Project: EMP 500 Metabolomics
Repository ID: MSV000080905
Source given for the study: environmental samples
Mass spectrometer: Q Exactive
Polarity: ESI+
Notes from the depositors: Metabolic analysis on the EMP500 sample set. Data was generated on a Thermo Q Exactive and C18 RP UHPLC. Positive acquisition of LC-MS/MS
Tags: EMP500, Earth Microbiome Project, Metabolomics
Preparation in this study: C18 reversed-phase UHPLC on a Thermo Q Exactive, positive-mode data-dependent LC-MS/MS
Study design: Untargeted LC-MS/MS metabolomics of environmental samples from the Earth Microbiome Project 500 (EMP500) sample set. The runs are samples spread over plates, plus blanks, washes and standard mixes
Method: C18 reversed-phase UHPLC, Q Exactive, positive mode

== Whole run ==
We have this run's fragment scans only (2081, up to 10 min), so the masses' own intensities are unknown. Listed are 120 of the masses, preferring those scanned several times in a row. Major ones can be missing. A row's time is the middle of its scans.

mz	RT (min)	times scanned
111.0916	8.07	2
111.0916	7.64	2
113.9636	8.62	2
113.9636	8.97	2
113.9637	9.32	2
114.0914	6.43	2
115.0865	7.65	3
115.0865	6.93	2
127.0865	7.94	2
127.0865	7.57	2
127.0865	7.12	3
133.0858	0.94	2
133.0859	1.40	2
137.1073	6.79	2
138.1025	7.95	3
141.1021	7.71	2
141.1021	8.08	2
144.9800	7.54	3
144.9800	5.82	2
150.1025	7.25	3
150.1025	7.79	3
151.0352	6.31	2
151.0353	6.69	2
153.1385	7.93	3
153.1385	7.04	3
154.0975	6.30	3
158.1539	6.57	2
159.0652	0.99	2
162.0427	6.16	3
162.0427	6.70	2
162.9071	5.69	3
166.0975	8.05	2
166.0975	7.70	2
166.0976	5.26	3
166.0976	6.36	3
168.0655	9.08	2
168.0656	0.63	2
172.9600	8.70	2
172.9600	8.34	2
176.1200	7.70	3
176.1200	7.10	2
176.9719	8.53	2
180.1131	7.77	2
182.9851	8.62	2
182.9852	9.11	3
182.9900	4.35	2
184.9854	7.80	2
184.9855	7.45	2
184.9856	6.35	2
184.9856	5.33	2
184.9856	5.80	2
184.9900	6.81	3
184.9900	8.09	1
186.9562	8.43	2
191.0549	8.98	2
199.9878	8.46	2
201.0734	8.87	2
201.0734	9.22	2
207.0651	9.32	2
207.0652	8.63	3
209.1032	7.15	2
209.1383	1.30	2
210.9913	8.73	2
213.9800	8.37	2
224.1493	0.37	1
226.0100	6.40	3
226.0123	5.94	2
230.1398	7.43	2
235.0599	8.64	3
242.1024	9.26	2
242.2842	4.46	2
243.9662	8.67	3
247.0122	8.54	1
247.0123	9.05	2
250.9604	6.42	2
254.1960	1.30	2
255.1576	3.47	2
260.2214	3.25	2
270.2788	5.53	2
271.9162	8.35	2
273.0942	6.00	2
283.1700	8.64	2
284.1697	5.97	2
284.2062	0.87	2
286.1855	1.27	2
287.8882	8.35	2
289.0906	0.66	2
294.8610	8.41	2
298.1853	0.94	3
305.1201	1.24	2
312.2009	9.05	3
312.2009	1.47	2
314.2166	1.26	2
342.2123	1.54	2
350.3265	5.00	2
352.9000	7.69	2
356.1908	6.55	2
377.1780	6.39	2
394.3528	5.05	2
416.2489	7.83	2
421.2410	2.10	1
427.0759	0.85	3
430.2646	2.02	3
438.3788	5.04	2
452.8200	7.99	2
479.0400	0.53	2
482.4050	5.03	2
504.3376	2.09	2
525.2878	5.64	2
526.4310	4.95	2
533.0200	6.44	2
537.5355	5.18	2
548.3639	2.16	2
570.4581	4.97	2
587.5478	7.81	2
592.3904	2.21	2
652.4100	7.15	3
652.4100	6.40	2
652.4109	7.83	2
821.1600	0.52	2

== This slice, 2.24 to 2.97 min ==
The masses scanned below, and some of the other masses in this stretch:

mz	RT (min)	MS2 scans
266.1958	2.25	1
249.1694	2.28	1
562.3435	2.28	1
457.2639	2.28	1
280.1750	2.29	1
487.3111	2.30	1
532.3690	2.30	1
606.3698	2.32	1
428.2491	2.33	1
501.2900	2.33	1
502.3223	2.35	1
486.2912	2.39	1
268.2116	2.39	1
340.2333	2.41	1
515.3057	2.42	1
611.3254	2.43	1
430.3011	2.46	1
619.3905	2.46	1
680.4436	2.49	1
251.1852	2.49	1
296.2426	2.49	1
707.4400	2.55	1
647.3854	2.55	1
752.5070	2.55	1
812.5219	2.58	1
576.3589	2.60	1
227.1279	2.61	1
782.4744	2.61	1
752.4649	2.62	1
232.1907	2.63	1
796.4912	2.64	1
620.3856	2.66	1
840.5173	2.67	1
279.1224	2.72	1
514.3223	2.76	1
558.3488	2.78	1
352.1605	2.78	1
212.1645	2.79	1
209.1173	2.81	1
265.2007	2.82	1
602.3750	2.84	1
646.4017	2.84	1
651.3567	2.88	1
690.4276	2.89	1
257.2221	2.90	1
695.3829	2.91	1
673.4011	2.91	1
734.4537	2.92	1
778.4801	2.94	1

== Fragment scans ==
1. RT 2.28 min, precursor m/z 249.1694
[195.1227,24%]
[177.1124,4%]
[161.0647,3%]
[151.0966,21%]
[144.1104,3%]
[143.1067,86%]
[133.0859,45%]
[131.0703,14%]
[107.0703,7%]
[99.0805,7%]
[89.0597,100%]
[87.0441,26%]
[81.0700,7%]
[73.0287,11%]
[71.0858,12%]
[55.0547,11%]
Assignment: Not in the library, but it fragments like Tetraethyleneglycol monobutyl ether (CCCCOCCOCCOCCOCCO) offset by -2.0157 = -H2. Ion C12H25O5+, neutral C12H24O5. The link is tentative.
Peaks:
- 55.0547 = C4H7+
- 81.0700 = C6H9+
- 87.0441 = C4H7O2+
- 89.0597 = C4H9O2+
- 99.0805 = C6H11O+
- 107.0703 = C4H11O3+
- 131.0703 = C6H11O3+
- 143.1067 = C8H15O2+
- 151.0966 = C6H15O4+ loss of C6H10O
- 177.1124 = C8H17O4+ loss of C4H8O
- 195.1227 = C8H19O5+ loss of C4H6

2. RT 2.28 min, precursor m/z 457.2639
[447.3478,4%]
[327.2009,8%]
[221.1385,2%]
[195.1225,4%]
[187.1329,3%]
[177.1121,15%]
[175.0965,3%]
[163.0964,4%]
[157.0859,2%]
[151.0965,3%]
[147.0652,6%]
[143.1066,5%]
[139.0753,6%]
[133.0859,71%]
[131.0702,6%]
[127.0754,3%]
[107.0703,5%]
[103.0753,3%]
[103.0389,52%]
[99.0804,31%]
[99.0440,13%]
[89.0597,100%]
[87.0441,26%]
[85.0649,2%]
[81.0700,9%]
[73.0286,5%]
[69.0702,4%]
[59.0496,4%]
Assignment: Ion C20H41O11+, likely [M+H]+ of C20H40O11; structure open. Likely class: Carboxylic acids and derivatives.
Peaks:
- 59.0496 = C3H7O+
- 73.0286 = C3H5O2+
- 81.0700 = C6H9+
- 87.0441 = C4H7O2+
- 89.0597 = C4H9O2+
- 99.0440 = C5H7O2+
- 99.0804 = C6H11O+
- 103.0389 = C4H7O3+
- 107.0703 = C4H11O3+
- 131.0702 = C6H11O3+
- 139.0753 = C8H11O2+
- 143.1066 = C8H15O2+
- 147.0652 = C6H11O4+
- 163.0964 = C7H15O4+
- 177.1121 = C8H17O4+
- 327.2009 = C14H31O8+

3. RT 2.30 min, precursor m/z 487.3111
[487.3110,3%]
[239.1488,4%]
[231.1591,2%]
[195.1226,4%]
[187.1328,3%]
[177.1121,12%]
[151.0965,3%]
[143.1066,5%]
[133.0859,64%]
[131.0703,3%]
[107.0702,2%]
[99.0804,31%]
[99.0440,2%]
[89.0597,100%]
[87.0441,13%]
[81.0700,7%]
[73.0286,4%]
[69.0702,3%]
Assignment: The ion is C22H47O11+. Likely class: Organooxygen compounds.
Peaks:
- 81.0700 = C6H9+
- 87.0441 = C4H7O2+
- 89.0597 = C4H9O2+
- 99.0804 = C6H11O+
- 143.1066 = C8H15O2+
- 177.1121 = C8H17O4+
- 195.1226 = C8H19O5+
- 487.3110 = precursor

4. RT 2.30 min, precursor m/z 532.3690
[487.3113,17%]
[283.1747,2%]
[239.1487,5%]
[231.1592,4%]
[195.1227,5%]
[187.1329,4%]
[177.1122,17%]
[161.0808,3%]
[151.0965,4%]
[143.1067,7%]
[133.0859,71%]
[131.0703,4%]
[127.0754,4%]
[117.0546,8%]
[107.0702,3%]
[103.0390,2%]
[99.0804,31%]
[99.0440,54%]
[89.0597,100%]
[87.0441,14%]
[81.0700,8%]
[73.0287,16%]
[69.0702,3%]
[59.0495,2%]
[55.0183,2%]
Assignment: Ion C24H54NO11+, likely [M+NH4]+ of C24H50O11; structure open. Likely class: Organooxygen compounds.
Possible structures for C24H50O11 [M+NH4]+ (probability):
- 0.10 CCCCOCCOCCOCCOCCOCCOCCOCCOCCOCCOCCO
- 0.04 CC(C)CC(O)COCCOCCOCCOCCOCCOCCOCCOCCOCCO
- 0.86 not listed
Peaks:
- 73.0287 = C3H5O2+
- 81.0700 = C6H9+
- 87.0441 = C4H7O2+
- 89.0597 = C4H9O2+
- 99.0440 = C5H7O2+
- 99.0804 = C6H11O+
- 117.0546 = C5H9O3+
- 131.0703 = C6H11O3+
- 143.1067 = C8H15O2+
- 177.1122 = C8H17O4+
- 195.1227 = C8H19O5+
- 239.1487 = C10H23O6+
- 487.3113 = C22H47O11+ loss of C2H7N

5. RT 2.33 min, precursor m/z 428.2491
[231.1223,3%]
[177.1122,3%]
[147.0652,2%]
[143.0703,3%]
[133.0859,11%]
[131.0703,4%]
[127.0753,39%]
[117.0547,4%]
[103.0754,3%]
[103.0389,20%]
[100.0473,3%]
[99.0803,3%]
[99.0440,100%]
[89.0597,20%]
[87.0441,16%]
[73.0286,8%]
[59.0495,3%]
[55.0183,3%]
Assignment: Ion C18H38NO10+, likely [M+NH4]+ of C18H34O10; structure open.
Peaks:
- 73.0286 = C3H5O2+
- 87.0441 = C4H7O2+
- 89.0597 = C4H9O2+
- 99.0440 = C5H7O2+
- 103.0389 = C4H7O3+
- 127.0753 = C7H11O2+

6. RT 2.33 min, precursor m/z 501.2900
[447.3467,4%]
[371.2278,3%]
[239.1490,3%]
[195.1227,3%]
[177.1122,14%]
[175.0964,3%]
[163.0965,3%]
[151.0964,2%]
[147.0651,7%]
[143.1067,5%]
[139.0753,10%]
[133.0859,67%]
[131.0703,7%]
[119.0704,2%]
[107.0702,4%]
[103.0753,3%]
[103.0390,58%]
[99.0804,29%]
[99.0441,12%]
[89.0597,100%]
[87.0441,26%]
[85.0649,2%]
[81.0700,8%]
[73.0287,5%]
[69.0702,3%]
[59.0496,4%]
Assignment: Ion C22H45O12+, likely [M+H]+ of C22H44O12; structure open. Likely class: Carboxylic acids and derivatives.
Peaks:
- 59.0496 = C3H7O+
- 73.0287 = C3H5O2+
- 81.0700 = C6H9+
- 87.0441 = C4H7O2+
- 89.0597 = C4H9O2+
- 99.0441 = C5H7O2+
- 99.0804 = C6H11O+
- 103.0390 = C4H7O3+
- 107.0702 = C4H11O3+
- 131.0703 = C6H11O3+
- 139.0753 = C8H11O2+
- 143.1067 = C8H15O2+
- 147.0651 = C6H11O4+
- 177.1122 = C8H17O4+

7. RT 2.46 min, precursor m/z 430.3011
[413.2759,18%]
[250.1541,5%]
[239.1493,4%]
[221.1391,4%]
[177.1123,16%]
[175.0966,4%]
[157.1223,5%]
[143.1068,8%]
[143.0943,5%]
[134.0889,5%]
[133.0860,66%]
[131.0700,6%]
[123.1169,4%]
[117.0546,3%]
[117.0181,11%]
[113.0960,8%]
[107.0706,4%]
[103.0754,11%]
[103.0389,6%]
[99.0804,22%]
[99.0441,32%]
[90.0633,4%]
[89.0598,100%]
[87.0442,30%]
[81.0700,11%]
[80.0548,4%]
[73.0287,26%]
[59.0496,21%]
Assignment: Ion C19H44NO9+, likely [M+NH4]+ of C19H40O9; structure open. Likely class: Organooxygen compounds.
Possible structures for C19H40O9 [M+NH4]+ (probability):
- 0.15 CC(CO)OCC(C)OCC(C)OCCOCCOCCOCCOCCO (in silico)
- 0.85 not listed
Peaks:
- 59.0496 = C3H7O+
- 73.0287 = C3H5O2+
- 81.0700 = C6H9+
- 87.0442 = C4H7O2+
- 89.0598 = C4H9O2+
- 99.0441 = C5H7O2+
- 99.0804 = C6H11O+
- 103.0389 = C4H7O3+
- 103.0754 = C5H11O2+
- 113.0960 = C7H13O+
- 117.0181 = C4H5O4+
- 123.1169 = C9H15+
- 131.0700 = C6H11O3+
- 143.1068 = C8H15O2+
- 157.1223 = C9H17O2+
- 175.0966 = C8H15O4+
- 177.1123 = C8H17O4+
- 239.1493 = C10H23O6+
- 413.2759 = C19H41O9+ loss of NH3

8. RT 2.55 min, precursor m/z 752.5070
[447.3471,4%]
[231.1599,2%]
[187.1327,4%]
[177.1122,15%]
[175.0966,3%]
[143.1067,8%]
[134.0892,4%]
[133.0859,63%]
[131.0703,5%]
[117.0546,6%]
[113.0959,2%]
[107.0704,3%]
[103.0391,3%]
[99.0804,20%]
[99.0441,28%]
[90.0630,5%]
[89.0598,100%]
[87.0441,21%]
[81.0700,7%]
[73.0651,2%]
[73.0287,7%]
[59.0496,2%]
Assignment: Fragments with one fitting formula: 143.1067 C8H15O2+, 117.0546 C5H9O3+, 99.0804 C6H11O+, 99.0441 C5H7O2+, 89.0598 C4H9O2+, 87.0441 C4H7O2+, 81.0700 C6H9+, 73.0287 C3H5O2+. Ranked ion formulas (unconfirmed): C38H75NO11P+, score 0.28. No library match.

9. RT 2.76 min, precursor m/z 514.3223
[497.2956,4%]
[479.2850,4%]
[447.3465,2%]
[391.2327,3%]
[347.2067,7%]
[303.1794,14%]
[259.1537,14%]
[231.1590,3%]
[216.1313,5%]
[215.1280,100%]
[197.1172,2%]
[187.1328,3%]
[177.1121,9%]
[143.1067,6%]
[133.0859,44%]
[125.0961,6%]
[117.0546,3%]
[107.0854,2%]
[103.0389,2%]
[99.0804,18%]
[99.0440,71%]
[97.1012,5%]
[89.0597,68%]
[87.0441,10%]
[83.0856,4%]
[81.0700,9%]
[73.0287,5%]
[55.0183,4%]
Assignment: Ion C23H48NO11+, likely [M+NH4]+ of C23H44O11; structure open.
Peaks:
- 73.0287 = C3H5O2+
- 81.0700 = C6H9+
- 87.0441 = C4H7O2+
- 89.0597 = C4H9O2+
- 97.1012 = C7H13+
- 99.0440 = C5H7O2+
- 99.0804 = C6H11O+
- 125.0961 = C8H13O+
- 143.1067 = C8H15O2+
- 177.1121 = C8H17O4+
- 215.1280 = C11H19O4+
- 259.1537 = C13H23O5+
- 497.2956 = C23H45O11+ loss of NH3

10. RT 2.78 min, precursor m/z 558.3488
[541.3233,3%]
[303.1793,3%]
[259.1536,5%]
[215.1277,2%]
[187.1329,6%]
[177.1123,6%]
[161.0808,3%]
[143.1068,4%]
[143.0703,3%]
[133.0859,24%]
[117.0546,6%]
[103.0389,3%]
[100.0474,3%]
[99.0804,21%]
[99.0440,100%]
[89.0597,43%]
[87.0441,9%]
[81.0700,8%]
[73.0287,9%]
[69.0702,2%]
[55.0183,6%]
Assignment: Ion C25H52NO12+, likely [M+NH4]+ of C25H48O12; structure open.
Peaks:
- 55.0183 = C3H3O+
- 73.0287 = C3H5O2+
- 81.0700 = C6H9+
- 87.0441 = C4H7O2+
- 89.0597 = C4H9O2+
- 99.0440 = C5H7O2+
- 99.0804 = C6H11O+
- 117.0546 = C5H9O3+
- 143.1068 = C8H15O2+
- 177.1123 = C8H17O4+
- 187.1329 = C10H19O3+
- 259.1536 = C13H23O5+

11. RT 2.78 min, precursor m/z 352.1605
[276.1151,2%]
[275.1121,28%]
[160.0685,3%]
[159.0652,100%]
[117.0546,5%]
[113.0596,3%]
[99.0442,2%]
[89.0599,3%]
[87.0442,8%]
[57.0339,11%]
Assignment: The ion is C14H26NO9+.
Peaks:
- 57.0339 = C3H5O+
- 87.0442 = C4H7O2+
- 117.0546 = C5H9O3+
- 159.0652 = C7H11O4+
- 275.1121 = C12H19O7+ loss of C2H7NO2

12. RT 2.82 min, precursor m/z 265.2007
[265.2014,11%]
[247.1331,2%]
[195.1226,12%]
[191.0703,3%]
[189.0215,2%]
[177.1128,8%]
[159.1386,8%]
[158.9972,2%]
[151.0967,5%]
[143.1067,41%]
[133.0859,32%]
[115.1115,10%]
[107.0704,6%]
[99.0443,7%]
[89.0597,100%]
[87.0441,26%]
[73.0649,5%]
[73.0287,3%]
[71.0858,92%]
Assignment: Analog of Tetraethyleneglycol monobutyl ether (CCCCOCCOCCOCCOCCO); mass difference +14.0157, +CH2. Ion C13H29O5+, neutral C13H28O5. Treat the relationship as a lead only.
Peaks:
- 71.0858 = C5H11+
- 73.0649 = C4H9O+
- 87.0441 = C4H7O2+
- 89.0597 = C4H9O2+
- 107.0704 = C4H11O3+
- 115.1115 = C7H15O+
- 151.0967 = C6H15O4+
- 159.1386 = C9H19O2+
- 177.1128 = C8H17O4+ loss of C5H12O
- 195.1226 = C8H19O5+ loss of C5H10
- 265.2014 = precursor

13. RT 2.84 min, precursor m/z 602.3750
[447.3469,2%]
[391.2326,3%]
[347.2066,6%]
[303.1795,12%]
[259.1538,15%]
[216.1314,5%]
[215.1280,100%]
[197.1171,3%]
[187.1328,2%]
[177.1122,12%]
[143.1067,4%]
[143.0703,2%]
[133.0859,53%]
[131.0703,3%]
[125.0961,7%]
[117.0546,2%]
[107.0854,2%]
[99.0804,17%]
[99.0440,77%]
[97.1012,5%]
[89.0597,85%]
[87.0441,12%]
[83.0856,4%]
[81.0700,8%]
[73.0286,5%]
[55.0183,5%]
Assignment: Ion C27H56NO13+, likely [M+NH4]+ of C27H52O13; structure open.
Peaks:
- 55.0183 = C3H3O+
- 73.0286 = C3H5O2+
- 81.0700 = C6H9+
- 87.0441 = C4H7O2+
- 89.0597 = C4H9O2+
- 97.1012 = C7H13+
- 99.0440 = C5H7O2+
- 99.0804 = C6H11O+
- 125.0961 = C8H13O+
- 143.1067 = C8H15O2+
- 177.1122 = C8H17O4+
- 215.1280 = C11H19O4+
- 259.1538 = C13H23O5+
- 303.1795 = C15H27O6+

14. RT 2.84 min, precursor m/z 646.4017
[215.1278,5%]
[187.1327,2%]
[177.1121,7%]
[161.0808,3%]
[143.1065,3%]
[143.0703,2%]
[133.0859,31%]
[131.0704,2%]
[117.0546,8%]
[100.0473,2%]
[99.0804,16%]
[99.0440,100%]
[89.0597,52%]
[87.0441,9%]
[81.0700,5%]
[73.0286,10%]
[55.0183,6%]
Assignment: Ion C29H60NO14+, likely [M+NH4]+ of C29H56O14; structure open. Likely class: Carboxylic acids and derivatives.
Possible structures for C29H56O14 [M+NH4]+ (probability):
- 0.21 C#CCOCCOCCOCCOCCOCCOCCOCCOCCOCCOCCOCCOCCOCCO
- 0.79 not listed
Peaks:
- 55.0183 = C3H3O+
- 73.0286 = C3H5O2+
- 81.0700 = C6H9+
- 87.0441 = C4H7O2+
- 89.0597 = C4H9O2+
- 99.0440 = C5H7O2+
- 99.0804 = C6H11O+
- 117.0546 = C5H9O3+
- 177.1121 = C8H17O4+
- 215.1278 = C11H19O4+

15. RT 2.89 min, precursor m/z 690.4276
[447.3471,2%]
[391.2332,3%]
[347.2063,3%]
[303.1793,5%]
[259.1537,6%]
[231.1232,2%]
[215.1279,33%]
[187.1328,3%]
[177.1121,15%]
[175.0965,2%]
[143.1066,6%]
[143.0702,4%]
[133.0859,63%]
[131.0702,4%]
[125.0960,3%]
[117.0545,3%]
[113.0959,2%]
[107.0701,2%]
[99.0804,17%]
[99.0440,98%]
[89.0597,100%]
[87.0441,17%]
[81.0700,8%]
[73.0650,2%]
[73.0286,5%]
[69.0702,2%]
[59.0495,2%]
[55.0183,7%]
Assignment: Ion C31H64NO15+, likely [M+NH4]+ of C31H60O15; structure open.
Possible structures for C31H60O15 [M+NH4]+ (probability):
- 0.19 C#CCOCCOCCOCCOCCOCCOCCOCCOCCOCCOCCOCCOCCOCCOCCO
- 0.06 C=CC(=O)OCCOCCOCCOCCOCCOCCOCCOCCOCCOCCOCCOCCOCCOCC
- 0.75 not listed
Peaks:
- 55.0183 = C3H3O+
- 73.0286 = C3H5O2+
- 81.0700 = C6H9+
- 87.0441 = C4H7O2+
- 89.0597 = C4H9O2+
- 99.0440 = C5H7O2+
- 99.0804 = C6H11O+
- 131.0702 = C6H11O3+
- 143.1066 = C8H15O2+
- 177.1121 = C8H17O4+
- 215.1279 = C11H19O4+
- 259.1537 = C13H23O5+
- 303.1793 = C15H27O6+

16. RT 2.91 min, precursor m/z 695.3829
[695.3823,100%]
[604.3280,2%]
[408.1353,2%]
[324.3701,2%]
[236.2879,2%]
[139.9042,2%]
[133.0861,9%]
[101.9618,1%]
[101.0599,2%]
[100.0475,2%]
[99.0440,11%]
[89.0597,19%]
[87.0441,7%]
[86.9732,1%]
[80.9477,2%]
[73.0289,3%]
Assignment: Elutes with scan 15, and the two masses fit one molecule, C31H60O15, as [M+NH4]+ there and [M+Na]+ here. So this ion is probably C31H60NaO15+.
Peaks:
- 73.0289 = C3H5O2+
- 87.0441 = C4H7O2+
- 89.0597 = C4H9O2+
- 99.0440 = C5H7O2+
- 101.0599 = C5H9O2+
- 695.3823 = precursor

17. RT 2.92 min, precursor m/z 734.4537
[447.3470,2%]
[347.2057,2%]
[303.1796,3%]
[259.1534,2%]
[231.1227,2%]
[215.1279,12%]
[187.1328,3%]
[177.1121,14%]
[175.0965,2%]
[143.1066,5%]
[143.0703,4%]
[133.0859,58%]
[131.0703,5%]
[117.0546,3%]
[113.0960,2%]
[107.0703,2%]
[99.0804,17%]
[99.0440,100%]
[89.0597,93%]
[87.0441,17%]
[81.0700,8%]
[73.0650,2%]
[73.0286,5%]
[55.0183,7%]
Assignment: Ion C33H68NO16+, likely [M+NH4]+ of C33H64O16; structure open.
Peaks:
- 55.0183 = C3H3O+
- 73.0286 = C3H5O2+
- 81.0700 = C6H9+
- 87.0441 = C4H7O2+
- 89.0597 = C4H9O2+
- 99.0440 = C5H7O2+
- 99.0804 = C6H11O+
- 131.0703 = C6H11O3+
- 143.1066 = C8H15O2+
- 177.1121 = C8H17O4+
- 215.1279 = C11H19O4+

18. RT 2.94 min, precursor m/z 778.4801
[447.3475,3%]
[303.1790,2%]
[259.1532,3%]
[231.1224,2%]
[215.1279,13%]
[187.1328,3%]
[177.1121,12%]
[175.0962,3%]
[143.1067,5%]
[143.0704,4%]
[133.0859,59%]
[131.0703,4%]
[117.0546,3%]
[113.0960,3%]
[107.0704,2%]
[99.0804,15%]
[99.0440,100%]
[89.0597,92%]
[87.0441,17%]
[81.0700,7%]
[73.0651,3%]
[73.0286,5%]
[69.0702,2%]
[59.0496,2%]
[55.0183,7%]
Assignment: Ion C35H72NO17+, likely [M+NH4]+ of C35H68O17; structure open.
Possible structures for C35H68O17 [M+NH4]+ (probability):
- 0.16 C#CCOCCOCCOCCOCCOCCOCCOCCOCCOCCOCCOCCOCCOCCOCCOCCOCCO
- 0.84 not listed
Peaks:
- 55.0183 = C3H3O+
- 73.0286 = C3H5O2+
- 81.0700 = C6H9+
- 87.0441 = C4H7O2+
- 89.0597 = C4H9O2+
- 99.0440 = C5H7O2+
- 99.0804 = C6H11O+
- 131.0703 = C6H11O3+
- 143.1067 = C8H15O2+
- 177.1121 = C8H17O4+
- 215.1279 = C11H19O4+

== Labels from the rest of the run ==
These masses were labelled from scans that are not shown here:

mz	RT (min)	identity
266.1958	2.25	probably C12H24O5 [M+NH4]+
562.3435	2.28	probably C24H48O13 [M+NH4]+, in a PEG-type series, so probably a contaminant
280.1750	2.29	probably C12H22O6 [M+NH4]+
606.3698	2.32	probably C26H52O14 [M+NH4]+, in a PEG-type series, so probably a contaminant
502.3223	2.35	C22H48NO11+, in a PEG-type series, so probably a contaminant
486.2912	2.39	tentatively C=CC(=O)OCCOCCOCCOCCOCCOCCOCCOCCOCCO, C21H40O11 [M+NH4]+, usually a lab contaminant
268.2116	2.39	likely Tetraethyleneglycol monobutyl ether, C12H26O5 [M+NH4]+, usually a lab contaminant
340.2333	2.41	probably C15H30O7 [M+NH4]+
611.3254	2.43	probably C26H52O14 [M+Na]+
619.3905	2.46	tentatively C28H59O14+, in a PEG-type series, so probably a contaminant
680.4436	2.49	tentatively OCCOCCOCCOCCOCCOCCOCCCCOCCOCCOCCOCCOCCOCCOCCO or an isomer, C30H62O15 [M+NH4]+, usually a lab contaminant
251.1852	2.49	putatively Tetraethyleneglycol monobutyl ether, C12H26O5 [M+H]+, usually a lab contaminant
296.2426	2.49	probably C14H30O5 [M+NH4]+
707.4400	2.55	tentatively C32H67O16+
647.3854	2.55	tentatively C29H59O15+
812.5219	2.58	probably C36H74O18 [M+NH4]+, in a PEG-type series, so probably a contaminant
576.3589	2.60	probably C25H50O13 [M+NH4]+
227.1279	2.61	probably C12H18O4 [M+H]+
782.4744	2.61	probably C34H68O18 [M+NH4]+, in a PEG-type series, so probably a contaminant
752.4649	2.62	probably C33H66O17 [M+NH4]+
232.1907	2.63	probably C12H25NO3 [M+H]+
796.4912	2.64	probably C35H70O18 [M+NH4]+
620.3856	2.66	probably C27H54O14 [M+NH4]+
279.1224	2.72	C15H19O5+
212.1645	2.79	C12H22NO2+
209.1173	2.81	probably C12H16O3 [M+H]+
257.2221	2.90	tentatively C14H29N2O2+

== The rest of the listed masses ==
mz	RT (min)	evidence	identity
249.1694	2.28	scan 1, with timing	probably [M+H]+ of the molecule that gives 266.1958 (C12H24O5)
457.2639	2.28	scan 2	probably C20H40O11 [M+H]+, in a PEG-type series, so probably a contaminant
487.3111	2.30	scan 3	C22H47O11+, in a PEG-type series, so probably a contaminant
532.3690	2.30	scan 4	probably C24H50O11 [M+NH4]+, in a PEG-type series, so probably a contaminant
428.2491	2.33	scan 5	probably C18H34O10 [M+NH4]+
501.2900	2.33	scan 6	probably C22H44O12 [M+H]+, in a PEG-type series, so probably a contaminant
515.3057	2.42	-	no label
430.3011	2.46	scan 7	probably C19H40O9 [M+NH4]+
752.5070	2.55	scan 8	no label
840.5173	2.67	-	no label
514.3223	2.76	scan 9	probably C23H44O11 [M+NH4]+, in a PEG-type series, so probably a contaminant
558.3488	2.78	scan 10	probably C25H48O12 [M+NH4]+, in a PEG-type series, so probably a contaminant
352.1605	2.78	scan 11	C14H26NO9+
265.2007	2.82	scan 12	C13H29O5+
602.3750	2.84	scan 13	probably C27H52O13 [M+NH4]+, in a PEG-type series, so probably a contaminant
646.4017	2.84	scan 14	probably C29H56O14 [M+NH4]+, in a PEG-type series, so probably a contaminant
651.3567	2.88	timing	probably [M+Na]+ of the molecule that gives 646.4017 (C29H56O14), in a PEG-type series, so probably a contaminant
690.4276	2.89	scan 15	probably C31H60O15 [M+NH4]+, in a PEG-type series, so probably a contaminant
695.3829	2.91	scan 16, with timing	probably [M+Na]+ of the molecule that gives 690.4276 (C31H60O15), in a PEG-type series, so probably a contaminant
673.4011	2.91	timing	probably [M+H]+ of the molecule that gives 690.4276 (C31H60O15), in a PEG-type series, so probably a contaminant
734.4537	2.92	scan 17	probably C33H64O16 [M+NH4]+, in a PEG-type series, so probably a contaminant
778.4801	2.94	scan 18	probably C35H68O17 [M+NH4]+, in a PEG-type series, so probably a contaminant

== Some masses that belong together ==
- At 2.25 min, 2 masses probably come from one molecule, C12H24O5: 266.1958 [M+NH4]+ and 249.1694 [M+H]+.
- At 2.84 min, 2 masses probably come from one molecule, C29H56O14, in a PEG-type series, so probably a contaminant: 646.4017 [M+NH4]+ and 651.3567 [M+Na]+.
- At 2.89 min, 3 masses probably come from one molecule, C31H60O15, in a PEG-type series, so probably a contaminant: 690.4276 [M+NH4]+, 673.4011 [M+H]+ and 695.3829 [M+Na]+.